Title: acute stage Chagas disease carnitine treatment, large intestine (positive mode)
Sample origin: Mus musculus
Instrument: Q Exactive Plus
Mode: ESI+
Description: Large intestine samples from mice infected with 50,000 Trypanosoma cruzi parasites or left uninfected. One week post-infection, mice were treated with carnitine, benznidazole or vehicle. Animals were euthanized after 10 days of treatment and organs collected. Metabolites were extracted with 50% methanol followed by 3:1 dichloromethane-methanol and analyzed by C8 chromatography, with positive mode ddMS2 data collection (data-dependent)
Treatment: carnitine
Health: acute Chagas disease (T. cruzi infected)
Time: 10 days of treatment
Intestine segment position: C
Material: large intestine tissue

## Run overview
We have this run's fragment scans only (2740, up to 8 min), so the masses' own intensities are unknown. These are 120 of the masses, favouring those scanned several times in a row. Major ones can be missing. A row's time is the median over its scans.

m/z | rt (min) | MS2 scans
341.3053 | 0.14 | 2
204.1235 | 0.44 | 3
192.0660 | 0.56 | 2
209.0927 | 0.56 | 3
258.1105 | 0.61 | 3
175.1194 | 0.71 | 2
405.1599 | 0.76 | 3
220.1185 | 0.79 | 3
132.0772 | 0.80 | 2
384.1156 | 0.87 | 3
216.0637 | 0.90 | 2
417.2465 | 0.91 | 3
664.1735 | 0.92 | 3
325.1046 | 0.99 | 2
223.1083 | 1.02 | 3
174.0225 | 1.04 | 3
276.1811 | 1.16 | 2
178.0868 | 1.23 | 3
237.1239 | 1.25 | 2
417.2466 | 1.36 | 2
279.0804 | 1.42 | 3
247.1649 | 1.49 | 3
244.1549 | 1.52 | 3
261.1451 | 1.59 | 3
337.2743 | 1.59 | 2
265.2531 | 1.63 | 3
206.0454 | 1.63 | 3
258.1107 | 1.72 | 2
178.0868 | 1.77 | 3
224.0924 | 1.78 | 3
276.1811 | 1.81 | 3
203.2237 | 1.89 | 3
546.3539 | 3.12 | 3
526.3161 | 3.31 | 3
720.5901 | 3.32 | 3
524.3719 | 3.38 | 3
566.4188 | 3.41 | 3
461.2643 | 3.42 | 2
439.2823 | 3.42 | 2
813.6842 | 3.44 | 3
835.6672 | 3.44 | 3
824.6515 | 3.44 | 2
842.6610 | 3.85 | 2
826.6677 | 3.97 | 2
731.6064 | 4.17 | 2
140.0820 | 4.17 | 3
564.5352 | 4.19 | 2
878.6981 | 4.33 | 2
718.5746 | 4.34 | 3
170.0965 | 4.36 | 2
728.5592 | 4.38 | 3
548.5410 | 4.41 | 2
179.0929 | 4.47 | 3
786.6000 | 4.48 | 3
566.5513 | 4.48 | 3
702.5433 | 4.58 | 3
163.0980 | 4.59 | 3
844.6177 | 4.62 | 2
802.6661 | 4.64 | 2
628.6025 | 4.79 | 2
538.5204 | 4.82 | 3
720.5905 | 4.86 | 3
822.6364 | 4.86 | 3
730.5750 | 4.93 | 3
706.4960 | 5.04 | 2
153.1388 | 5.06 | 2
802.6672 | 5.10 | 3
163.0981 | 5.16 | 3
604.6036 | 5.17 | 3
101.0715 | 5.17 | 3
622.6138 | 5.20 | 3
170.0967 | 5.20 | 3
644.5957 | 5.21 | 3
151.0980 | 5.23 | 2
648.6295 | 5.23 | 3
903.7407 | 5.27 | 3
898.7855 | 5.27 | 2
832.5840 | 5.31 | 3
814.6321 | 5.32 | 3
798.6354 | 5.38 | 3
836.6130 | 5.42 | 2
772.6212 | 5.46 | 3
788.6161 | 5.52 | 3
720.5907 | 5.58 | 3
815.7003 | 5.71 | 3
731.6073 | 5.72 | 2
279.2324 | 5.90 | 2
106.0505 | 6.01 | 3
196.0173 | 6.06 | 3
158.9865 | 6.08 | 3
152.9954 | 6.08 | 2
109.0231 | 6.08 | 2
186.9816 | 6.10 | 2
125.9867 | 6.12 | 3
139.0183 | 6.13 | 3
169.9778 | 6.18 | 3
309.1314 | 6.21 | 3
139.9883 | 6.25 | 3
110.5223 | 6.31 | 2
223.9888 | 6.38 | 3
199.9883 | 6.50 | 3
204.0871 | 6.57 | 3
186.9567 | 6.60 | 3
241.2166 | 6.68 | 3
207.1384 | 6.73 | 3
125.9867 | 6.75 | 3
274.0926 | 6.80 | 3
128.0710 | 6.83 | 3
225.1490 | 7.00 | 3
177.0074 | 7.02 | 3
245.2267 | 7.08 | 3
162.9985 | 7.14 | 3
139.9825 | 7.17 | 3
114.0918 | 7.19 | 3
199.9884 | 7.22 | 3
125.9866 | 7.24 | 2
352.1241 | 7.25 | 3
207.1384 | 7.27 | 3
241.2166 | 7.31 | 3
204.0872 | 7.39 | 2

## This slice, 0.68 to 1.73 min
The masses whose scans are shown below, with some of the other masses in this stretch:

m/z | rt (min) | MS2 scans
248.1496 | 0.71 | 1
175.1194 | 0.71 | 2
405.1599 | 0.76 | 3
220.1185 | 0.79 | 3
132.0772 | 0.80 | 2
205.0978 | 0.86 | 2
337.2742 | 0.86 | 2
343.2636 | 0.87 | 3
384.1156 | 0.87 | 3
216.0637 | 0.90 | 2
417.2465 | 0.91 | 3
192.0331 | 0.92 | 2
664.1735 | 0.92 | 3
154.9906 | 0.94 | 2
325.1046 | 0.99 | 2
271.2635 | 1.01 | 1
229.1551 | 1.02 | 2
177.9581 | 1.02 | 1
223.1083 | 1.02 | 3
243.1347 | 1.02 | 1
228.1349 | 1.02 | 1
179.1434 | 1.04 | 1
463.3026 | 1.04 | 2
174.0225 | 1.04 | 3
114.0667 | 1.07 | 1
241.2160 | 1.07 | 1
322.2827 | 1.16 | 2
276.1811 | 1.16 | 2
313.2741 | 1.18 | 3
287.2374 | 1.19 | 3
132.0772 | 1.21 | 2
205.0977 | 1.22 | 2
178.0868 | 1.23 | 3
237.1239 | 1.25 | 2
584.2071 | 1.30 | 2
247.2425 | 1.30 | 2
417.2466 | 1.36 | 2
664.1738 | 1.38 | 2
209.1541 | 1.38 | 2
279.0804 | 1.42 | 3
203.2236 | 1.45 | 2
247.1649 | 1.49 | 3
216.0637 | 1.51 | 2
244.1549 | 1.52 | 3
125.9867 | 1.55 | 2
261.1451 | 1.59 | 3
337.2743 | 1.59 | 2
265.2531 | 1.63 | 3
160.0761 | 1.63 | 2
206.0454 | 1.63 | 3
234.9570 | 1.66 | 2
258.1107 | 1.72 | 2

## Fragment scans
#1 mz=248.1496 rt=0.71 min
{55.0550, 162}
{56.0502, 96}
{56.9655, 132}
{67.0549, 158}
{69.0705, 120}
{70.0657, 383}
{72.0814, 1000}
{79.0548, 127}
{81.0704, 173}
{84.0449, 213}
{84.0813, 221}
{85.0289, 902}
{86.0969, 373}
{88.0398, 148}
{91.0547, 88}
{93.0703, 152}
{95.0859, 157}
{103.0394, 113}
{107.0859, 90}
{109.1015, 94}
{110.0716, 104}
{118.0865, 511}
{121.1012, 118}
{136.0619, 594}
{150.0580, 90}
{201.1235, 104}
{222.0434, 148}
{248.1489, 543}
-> Level 3: CAR 4:0;O | C11H21NO5 | [M+H]+.

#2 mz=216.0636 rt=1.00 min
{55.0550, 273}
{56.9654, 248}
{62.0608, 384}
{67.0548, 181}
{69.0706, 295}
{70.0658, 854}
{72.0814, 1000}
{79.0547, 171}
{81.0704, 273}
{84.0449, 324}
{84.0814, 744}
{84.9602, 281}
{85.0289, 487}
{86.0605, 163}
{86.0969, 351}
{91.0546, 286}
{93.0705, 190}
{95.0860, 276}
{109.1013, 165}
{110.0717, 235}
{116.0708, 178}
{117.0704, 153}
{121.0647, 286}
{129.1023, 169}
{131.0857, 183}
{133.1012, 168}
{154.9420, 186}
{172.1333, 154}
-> [M+H]+ of C5H14NO6P; best candidate, uncertain: glycerol-3-phosphoethanolamine, NCCOP(=O)(O)OCC(O)CO. The call may need more than this one scan.
Ranked candidates for C5H14NO6P [M+H]+: glycerol-3-phosphoethanolamine, NCCOP(=O)(O)OCC(O)CO 0.52; something else 0.48

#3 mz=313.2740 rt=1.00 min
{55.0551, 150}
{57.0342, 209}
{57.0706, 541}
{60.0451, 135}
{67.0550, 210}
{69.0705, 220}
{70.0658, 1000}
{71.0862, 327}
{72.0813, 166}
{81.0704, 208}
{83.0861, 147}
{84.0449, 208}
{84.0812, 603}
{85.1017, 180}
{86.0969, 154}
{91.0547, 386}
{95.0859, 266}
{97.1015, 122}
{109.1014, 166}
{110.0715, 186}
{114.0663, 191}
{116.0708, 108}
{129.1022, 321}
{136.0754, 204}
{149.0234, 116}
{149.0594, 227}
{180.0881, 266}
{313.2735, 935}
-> Small ions: 91.0547 C7H7+, 84.0812 C5H10N+, 71.0862 C5H11+, 70.0658 C4H8N+, 57.0706 C4H9+.

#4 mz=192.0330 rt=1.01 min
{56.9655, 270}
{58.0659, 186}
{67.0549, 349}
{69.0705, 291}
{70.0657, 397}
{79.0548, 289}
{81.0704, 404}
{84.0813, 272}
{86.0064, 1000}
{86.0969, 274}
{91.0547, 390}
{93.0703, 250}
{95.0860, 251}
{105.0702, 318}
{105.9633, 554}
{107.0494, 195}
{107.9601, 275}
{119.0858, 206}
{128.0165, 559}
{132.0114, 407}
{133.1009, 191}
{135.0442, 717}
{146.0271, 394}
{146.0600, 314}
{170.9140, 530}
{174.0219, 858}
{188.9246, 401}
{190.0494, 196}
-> Ion formula probably C6H10NO4S+. Much of the strong signal is not assigned to this ion.

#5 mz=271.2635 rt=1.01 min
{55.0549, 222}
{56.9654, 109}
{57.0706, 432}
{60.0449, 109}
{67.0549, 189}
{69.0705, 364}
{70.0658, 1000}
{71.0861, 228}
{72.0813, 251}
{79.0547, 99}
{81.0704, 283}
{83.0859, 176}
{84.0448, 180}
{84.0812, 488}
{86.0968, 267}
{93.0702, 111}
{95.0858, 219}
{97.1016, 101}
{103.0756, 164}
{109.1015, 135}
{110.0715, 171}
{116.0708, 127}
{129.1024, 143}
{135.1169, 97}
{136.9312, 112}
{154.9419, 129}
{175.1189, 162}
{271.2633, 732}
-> Small ions: 71.0861 C5H11+, 70.0658 C4H8N+, 69.0705 C5H9+, 57.0706 C4H9+, 55.0549 C4H7+.

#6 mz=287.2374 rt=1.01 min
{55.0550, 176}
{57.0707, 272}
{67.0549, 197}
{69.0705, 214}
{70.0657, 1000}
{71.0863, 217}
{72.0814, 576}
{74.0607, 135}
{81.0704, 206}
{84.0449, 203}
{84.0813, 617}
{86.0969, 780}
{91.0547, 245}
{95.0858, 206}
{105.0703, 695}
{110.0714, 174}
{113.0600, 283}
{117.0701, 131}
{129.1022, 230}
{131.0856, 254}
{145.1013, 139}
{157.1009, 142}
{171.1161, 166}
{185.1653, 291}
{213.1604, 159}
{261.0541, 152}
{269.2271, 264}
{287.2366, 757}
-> Neutral losses: H2O to 269.2271. Small ions: 105.0703 C8H9+, 86.0969 C5H12N+, 84.0813 C5H10N+, 72.0814 C4H10N+, 70.0657 C4H8N+.

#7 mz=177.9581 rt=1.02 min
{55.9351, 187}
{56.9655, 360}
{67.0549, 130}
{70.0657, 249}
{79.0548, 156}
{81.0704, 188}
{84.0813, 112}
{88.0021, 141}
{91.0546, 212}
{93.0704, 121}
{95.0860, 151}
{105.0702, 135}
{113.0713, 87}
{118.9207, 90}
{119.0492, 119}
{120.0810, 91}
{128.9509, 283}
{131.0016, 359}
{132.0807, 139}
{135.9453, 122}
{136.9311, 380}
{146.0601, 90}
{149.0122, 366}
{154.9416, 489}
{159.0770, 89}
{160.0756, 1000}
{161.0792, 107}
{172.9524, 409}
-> Unknown.

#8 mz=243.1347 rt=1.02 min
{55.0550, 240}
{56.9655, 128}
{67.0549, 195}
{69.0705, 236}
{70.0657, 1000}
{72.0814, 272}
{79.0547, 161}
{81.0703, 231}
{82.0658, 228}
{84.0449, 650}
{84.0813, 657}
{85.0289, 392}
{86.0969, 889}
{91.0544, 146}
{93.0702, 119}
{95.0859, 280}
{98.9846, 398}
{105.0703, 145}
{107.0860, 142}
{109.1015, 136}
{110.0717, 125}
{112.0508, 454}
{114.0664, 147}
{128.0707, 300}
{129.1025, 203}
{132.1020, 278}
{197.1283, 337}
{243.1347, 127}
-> Ion formula probably C11H19N2O4+.
Ranked candidates for C11H18N2O4 [M+H]+: Pyroglutamylleucine, CC(C)CC(NC(=O)C1CCC(=O)N1)C(=O)O 0.16; something else 0.84

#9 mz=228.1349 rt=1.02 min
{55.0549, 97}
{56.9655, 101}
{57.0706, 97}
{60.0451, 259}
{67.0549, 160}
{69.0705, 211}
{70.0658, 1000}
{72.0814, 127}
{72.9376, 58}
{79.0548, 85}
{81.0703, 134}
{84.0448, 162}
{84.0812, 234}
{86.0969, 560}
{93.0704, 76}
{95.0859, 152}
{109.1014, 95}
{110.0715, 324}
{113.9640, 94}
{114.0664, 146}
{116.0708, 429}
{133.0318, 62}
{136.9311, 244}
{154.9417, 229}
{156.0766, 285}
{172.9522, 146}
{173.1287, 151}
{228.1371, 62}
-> Ion formula probably C10H18N3O3+. Another ion of the same compound would help confirm this.

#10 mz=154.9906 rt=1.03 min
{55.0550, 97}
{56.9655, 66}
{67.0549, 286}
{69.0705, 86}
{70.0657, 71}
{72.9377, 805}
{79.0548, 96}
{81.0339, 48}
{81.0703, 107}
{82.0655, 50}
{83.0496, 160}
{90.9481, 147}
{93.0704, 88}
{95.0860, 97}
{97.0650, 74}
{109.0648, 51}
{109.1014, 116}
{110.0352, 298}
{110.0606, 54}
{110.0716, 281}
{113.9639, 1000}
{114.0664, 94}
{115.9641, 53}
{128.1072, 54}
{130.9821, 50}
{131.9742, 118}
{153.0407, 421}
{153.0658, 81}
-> Reads as iron adduct ion (FeC4H7N2O+).

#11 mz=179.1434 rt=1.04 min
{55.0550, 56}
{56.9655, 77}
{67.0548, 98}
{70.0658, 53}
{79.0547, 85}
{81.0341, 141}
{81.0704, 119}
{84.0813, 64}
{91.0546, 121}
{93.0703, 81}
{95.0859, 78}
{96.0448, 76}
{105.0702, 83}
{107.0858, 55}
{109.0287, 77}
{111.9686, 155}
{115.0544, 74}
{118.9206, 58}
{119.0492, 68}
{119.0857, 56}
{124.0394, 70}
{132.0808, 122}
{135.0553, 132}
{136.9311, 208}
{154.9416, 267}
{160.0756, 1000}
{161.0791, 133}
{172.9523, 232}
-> Composition C12H19O+; not identified further. A better scan would help confirm this. Much of the strong signal is not assigned to this ion.

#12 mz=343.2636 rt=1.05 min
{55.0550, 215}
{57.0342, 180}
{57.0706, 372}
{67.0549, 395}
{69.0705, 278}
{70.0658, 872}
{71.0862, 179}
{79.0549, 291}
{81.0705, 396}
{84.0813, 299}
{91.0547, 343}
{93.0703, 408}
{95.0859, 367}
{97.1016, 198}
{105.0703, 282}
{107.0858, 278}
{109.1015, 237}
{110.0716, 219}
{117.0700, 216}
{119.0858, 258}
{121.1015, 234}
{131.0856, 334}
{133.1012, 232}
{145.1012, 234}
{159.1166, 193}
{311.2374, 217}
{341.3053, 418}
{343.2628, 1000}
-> Neutral losses: CH4O to 311.2374. Small ions: 93.0703 C7H9+, 81.0705 C6H9+, 70.0658 C4H8N+, 67.0549 C5H7+, 57.0706 C4H9+.

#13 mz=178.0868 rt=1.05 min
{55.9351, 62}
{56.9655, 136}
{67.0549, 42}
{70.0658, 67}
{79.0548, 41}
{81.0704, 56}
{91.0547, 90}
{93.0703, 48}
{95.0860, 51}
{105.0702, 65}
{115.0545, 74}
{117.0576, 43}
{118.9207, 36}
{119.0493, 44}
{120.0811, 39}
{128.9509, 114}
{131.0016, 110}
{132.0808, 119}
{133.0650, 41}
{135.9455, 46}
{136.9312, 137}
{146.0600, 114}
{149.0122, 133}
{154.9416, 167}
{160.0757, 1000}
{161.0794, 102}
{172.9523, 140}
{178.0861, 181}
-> Likely 5-Hydroxytryptophol, OCCc1c[nH]c2ccc(O)cc12 (C10H11NO2, [M+H]+).
Ranked candidates for C10H11NO2 [M+H]+: 5-Hydroxytryptophol, OCCc1c[nH]c2ccc(O)cc12 0.86; something else 0.14

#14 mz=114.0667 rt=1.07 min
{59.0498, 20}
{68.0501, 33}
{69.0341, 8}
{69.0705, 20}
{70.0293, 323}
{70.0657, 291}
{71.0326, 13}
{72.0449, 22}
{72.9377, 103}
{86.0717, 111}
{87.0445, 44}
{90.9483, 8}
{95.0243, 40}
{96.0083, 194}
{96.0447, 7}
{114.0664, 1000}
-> Likely Creatinine, CN1CC(=O)NC1=N or a close isomer (C4H7N3O, [M+H]+).

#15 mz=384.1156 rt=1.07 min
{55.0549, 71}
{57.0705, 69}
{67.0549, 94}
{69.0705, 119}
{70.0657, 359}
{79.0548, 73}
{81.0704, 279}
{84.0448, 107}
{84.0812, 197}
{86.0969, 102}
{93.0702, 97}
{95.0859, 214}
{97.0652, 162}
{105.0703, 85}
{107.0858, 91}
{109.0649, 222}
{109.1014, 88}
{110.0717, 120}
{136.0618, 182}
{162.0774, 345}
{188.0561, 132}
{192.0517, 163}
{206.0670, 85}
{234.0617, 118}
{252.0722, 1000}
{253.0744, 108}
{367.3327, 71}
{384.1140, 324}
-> Likely S-N6-succinyladenosine, O=C(O)CC(Nc1ncnc2c1ncn2C1OC(CO)C(O)C1O)C(=O)O (C14H17N5O8, [M+H]+).
Ranked candidates for C14H17N5O8 [M+H]+: S-N6-succinyladenosine, O=C(O)CC(Nc1ncnc2c1ncn2C1OC(CO)C(O)C1O)C(=O)O 0.86; something else 0.14

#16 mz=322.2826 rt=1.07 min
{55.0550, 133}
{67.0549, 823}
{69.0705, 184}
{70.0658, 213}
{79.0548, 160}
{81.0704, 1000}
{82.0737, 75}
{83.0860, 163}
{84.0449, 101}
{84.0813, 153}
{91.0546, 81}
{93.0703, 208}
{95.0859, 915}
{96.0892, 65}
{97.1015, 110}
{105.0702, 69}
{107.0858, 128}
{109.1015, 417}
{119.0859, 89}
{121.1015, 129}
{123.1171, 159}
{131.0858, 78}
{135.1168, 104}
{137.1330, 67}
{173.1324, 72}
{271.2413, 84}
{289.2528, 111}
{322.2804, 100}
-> Small ions: 109.1015 C8H13+, 95.0859 C7H11+, 81.0704 C6H9+, 70.0658 C4H8N+, 67.0549 C5H7+.

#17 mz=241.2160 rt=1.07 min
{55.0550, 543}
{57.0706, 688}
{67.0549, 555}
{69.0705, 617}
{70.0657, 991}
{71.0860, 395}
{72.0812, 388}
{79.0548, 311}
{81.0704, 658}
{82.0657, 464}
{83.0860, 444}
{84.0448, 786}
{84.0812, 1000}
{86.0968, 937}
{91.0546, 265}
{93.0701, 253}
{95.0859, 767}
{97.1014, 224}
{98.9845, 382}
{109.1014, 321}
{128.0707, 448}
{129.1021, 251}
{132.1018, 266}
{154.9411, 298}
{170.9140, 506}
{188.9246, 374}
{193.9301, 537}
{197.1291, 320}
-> Small ions: 95.0859 C7H11+, 81.0704 C6H9+, 69.0705 C5H9+, 67.0549 C5H7+, 57.0706 C4H9+.

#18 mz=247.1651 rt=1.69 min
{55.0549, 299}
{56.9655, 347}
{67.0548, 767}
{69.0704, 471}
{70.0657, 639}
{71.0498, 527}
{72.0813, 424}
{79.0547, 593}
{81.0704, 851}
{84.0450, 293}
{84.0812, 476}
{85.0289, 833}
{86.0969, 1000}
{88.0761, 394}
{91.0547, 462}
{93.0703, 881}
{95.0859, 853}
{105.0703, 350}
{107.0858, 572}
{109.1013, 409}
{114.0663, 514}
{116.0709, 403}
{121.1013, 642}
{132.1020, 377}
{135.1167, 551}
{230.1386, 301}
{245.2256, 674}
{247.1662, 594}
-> Composition C11H23N2O4+; not identified further. Another ion of the same compound would help confirm this.

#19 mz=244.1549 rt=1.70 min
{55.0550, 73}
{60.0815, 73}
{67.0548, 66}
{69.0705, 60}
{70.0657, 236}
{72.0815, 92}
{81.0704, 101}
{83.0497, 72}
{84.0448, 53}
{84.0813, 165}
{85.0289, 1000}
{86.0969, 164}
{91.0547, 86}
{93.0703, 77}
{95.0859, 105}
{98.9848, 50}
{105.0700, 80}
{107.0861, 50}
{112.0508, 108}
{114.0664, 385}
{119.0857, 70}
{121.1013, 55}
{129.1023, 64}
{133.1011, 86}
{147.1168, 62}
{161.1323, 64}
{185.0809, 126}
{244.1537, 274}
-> Level 3: CAR 5:1 | C12H21NO4 | [M+H]+.

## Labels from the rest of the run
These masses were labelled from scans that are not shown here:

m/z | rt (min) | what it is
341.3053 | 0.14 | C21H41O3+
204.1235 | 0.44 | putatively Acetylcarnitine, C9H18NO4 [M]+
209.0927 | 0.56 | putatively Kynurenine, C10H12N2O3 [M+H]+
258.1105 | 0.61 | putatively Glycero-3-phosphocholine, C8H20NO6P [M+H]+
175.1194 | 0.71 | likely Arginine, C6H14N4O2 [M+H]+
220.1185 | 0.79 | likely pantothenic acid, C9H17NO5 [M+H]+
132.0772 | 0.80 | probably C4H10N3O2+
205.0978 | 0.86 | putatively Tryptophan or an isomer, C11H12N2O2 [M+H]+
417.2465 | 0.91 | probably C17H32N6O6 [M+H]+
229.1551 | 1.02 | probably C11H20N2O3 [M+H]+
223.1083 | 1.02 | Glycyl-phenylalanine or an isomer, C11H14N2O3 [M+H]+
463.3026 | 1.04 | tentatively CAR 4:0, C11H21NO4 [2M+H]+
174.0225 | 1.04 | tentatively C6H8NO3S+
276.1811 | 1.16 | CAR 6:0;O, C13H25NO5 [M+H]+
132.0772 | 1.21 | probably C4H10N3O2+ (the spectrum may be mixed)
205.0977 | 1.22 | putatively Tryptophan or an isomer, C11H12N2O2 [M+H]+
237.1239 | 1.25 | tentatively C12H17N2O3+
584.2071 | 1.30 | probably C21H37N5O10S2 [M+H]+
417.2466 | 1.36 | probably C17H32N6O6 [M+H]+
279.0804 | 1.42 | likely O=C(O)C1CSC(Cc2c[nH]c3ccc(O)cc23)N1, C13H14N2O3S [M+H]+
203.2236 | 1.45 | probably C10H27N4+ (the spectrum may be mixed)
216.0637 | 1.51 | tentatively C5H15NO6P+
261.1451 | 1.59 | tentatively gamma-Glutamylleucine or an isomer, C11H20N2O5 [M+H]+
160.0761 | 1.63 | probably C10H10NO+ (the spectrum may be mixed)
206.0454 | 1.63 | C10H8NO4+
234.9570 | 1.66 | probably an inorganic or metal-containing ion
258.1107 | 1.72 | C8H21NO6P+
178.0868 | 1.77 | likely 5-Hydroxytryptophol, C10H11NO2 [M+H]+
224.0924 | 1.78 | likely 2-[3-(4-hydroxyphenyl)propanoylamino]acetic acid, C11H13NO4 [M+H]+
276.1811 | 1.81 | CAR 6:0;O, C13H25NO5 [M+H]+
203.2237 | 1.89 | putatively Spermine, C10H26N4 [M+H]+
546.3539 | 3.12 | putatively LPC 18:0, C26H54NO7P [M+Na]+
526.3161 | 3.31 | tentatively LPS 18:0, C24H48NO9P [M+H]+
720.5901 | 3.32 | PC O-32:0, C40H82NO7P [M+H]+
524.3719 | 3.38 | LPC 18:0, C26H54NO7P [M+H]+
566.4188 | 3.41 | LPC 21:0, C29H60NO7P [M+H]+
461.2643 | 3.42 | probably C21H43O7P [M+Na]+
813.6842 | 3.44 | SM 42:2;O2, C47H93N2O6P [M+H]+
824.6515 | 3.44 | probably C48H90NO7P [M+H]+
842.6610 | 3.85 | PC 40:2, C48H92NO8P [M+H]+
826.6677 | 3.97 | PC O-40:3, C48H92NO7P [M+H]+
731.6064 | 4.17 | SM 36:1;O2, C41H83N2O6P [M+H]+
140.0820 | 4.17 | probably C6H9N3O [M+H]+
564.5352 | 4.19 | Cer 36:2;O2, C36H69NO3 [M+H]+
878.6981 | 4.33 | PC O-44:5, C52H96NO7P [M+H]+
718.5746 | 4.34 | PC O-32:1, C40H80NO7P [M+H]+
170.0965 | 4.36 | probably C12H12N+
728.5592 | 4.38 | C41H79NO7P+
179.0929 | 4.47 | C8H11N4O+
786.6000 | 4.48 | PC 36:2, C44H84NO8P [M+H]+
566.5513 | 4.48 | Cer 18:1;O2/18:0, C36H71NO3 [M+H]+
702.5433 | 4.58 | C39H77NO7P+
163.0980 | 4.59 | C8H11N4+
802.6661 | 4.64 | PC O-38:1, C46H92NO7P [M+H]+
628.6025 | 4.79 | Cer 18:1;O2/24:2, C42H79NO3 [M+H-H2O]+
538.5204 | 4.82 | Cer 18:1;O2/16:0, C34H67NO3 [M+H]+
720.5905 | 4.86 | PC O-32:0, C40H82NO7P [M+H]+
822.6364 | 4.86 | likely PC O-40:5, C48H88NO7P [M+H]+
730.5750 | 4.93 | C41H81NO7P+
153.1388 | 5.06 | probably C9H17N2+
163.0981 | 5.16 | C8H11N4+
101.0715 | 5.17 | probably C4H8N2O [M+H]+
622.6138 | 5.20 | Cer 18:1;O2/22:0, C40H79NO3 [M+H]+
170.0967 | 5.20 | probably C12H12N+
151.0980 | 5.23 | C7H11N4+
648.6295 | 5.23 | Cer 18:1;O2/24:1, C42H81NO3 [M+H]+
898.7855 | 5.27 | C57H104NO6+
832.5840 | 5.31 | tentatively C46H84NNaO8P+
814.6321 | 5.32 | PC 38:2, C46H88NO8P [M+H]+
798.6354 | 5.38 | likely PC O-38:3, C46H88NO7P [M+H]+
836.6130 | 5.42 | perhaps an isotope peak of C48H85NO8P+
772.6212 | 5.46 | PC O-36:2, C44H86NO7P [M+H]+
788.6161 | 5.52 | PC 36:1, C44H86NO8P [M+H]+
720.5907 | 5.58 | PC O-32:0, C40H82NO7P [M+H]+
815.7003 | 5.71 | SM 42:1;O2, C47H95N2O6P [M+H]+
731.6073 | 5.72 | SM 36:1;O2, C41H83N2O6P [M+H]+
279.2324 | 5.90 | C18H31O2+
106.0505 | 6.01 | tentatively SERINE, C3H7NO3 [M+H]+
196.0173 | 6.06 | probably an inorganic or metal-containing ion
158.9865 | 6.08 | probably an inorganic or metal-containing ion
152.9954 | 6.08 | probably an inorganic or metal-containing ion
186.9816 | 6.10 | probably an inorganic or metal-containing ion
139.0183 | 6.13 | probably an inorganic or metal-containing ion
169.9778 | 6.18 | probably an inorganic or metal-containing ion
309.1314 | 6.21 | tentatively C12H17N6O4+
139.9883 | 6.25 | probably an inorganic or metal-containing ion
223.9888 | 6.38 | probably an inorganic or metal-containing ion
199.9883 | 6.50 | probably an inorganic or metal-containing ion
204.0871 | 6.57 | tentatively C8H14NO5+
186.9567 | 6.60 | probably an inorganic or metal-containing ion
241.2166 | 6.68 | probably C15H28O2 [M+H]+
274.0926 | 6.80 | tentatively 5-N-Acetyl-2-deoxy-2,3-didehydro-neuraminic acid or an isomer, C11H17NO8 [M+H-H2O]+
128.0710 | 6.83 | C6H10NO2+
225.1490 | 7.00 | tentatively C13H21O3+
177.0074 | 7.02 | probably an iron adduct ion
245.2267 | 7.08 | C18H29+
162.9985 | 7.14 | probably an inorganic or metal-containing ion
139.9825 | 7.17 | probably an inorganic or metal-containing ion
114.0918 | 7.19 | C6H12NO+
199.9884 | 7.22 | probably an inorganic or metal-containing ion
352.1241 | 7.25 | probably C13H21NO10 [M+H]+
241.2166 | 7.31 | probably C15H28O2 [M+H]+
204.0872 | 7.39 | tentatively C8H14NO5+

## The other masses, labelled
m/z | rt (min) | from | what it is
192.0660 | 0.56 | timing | probably [M+H-NH3]+ of the molecule that gives 209.0927 (putatively Kynurenine)
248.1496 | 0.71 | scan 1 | CAR 4:0;O, C11H21NO5 [M+H]+
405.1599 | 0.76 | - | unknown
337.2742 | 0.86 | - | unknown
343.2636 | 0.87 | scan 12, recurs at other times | unknown (perhaps background, or a peak's tail)
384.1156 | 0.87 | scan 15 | likely S-N6-succinyladenosine, C14H17N5O8 [M+H]+
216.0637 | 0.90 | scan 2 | tentatively glycerol-3-phosphoethanolamine, C5H14NO6P [M+H]+
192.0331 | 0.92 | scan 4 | tentatively C6H10NO4S+ (the spectrum may be mixed)
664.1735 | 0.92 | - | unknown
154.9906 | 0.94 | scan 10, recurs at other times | probably an iron adduct ion (perhaps background, or a peak's tail)
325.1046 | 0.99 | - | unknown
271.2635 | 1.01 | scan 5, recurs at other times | unknown (perhaps background, or a peak's tail)
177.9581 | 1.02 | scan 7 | unknown
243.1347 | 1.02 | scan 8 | tentatively C11H19N2O4+
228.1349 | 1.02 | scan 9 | tentatively C10H18N3O3+
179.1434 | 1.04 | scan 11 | probably C12H19O+ (the spectrum may be mixed)
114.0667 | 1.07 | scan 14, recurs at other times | likely Creatinine or an isomer, C4H7N3O [M+H]+ (perhaps background, or a peak's tail)
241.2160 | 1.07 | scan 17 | unknown
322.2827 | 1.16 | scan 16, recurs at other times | unknown (perhaps background, or a peak's tail)
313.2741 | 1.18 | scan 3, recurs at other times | unknown (perhaps background, or a peak's tail)
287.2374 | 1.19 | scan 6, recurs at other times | unknown (perhaps background, or a peak's tail)
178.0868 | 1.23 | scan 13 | likely 5-Hydroxytryptophol, C10H11NO2 [M+H]+
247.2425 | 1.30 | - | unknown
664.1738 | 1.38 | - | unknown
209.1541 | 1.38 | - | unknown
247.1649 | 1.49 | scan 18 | probably C11H23N2O4+
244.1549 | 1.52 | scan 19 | CAR 5:1, C12H21NO4 [M+H]+
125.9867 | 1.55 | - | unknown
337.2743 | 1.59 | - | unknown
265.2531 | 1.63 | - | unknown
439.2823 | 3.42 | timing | probably [M+H]+ of the molecule that gives 461.2643 (C21H43O7P)
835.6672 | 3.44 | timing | probably [M+Na]+ of the molecule that gives 813.6842 (SM 42:2;O2)
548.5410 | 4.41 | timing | probably [M+H-H2O]+ of the molecule that gives 566.5513 (Cer 18:1;O2/18:0)
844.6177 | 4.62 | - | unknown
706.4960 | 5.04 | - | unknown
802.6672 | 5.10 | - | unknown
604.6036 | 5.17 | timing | probably [M+H-H2O]+ of the molecule that gives 622.6138 (Cer 18:1;O2/22:0)
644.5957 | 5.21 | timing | probably [M+Na]+ of the molecule that gives 622.6138 (Cer 18:1;O2/22:0)
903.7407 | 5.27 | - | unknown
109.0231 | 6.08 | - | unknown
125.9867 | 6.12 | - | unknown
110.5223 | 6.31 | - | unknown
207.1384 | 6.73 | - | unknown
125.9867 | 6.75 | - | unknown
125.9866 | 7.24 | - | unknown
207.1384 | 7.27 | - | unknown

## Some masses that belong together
- At 0.56 min, 2 masses probably come from one molecule, putatively Kynurenine (C10H12N2O3): 209.0927 [M+H]+ and 192.0660 [M+H-NH3]+.
- At 3.42 min, 2 masses probably come from one molecule, C21H43O7P: 461.2643 [M+Na]+ and 439.2823 [M+H]+.
- At 3.44 min, 2 masses probably come from one molecule, SM 42:2;O2 (C47H93N2O6P): 813.6842 [M+H]+ and 835.6672 [M+Na]+.
- At 4.48 min, 2 masses probably come from one molecule, Cer 18:1;O2/18:0 (C36H71NO3): 566.5513 [M+H]+ and 548.5410 [M+H-H2O]+.
- At 5.20 min, 3 masses probably come from one molecule, Cer 18:1;O2/22:0 (C40H79NO3): 622.6138 [M+H]+, 644.5957 [M+Na]+ and 604.6036 [M+H-H2O]+.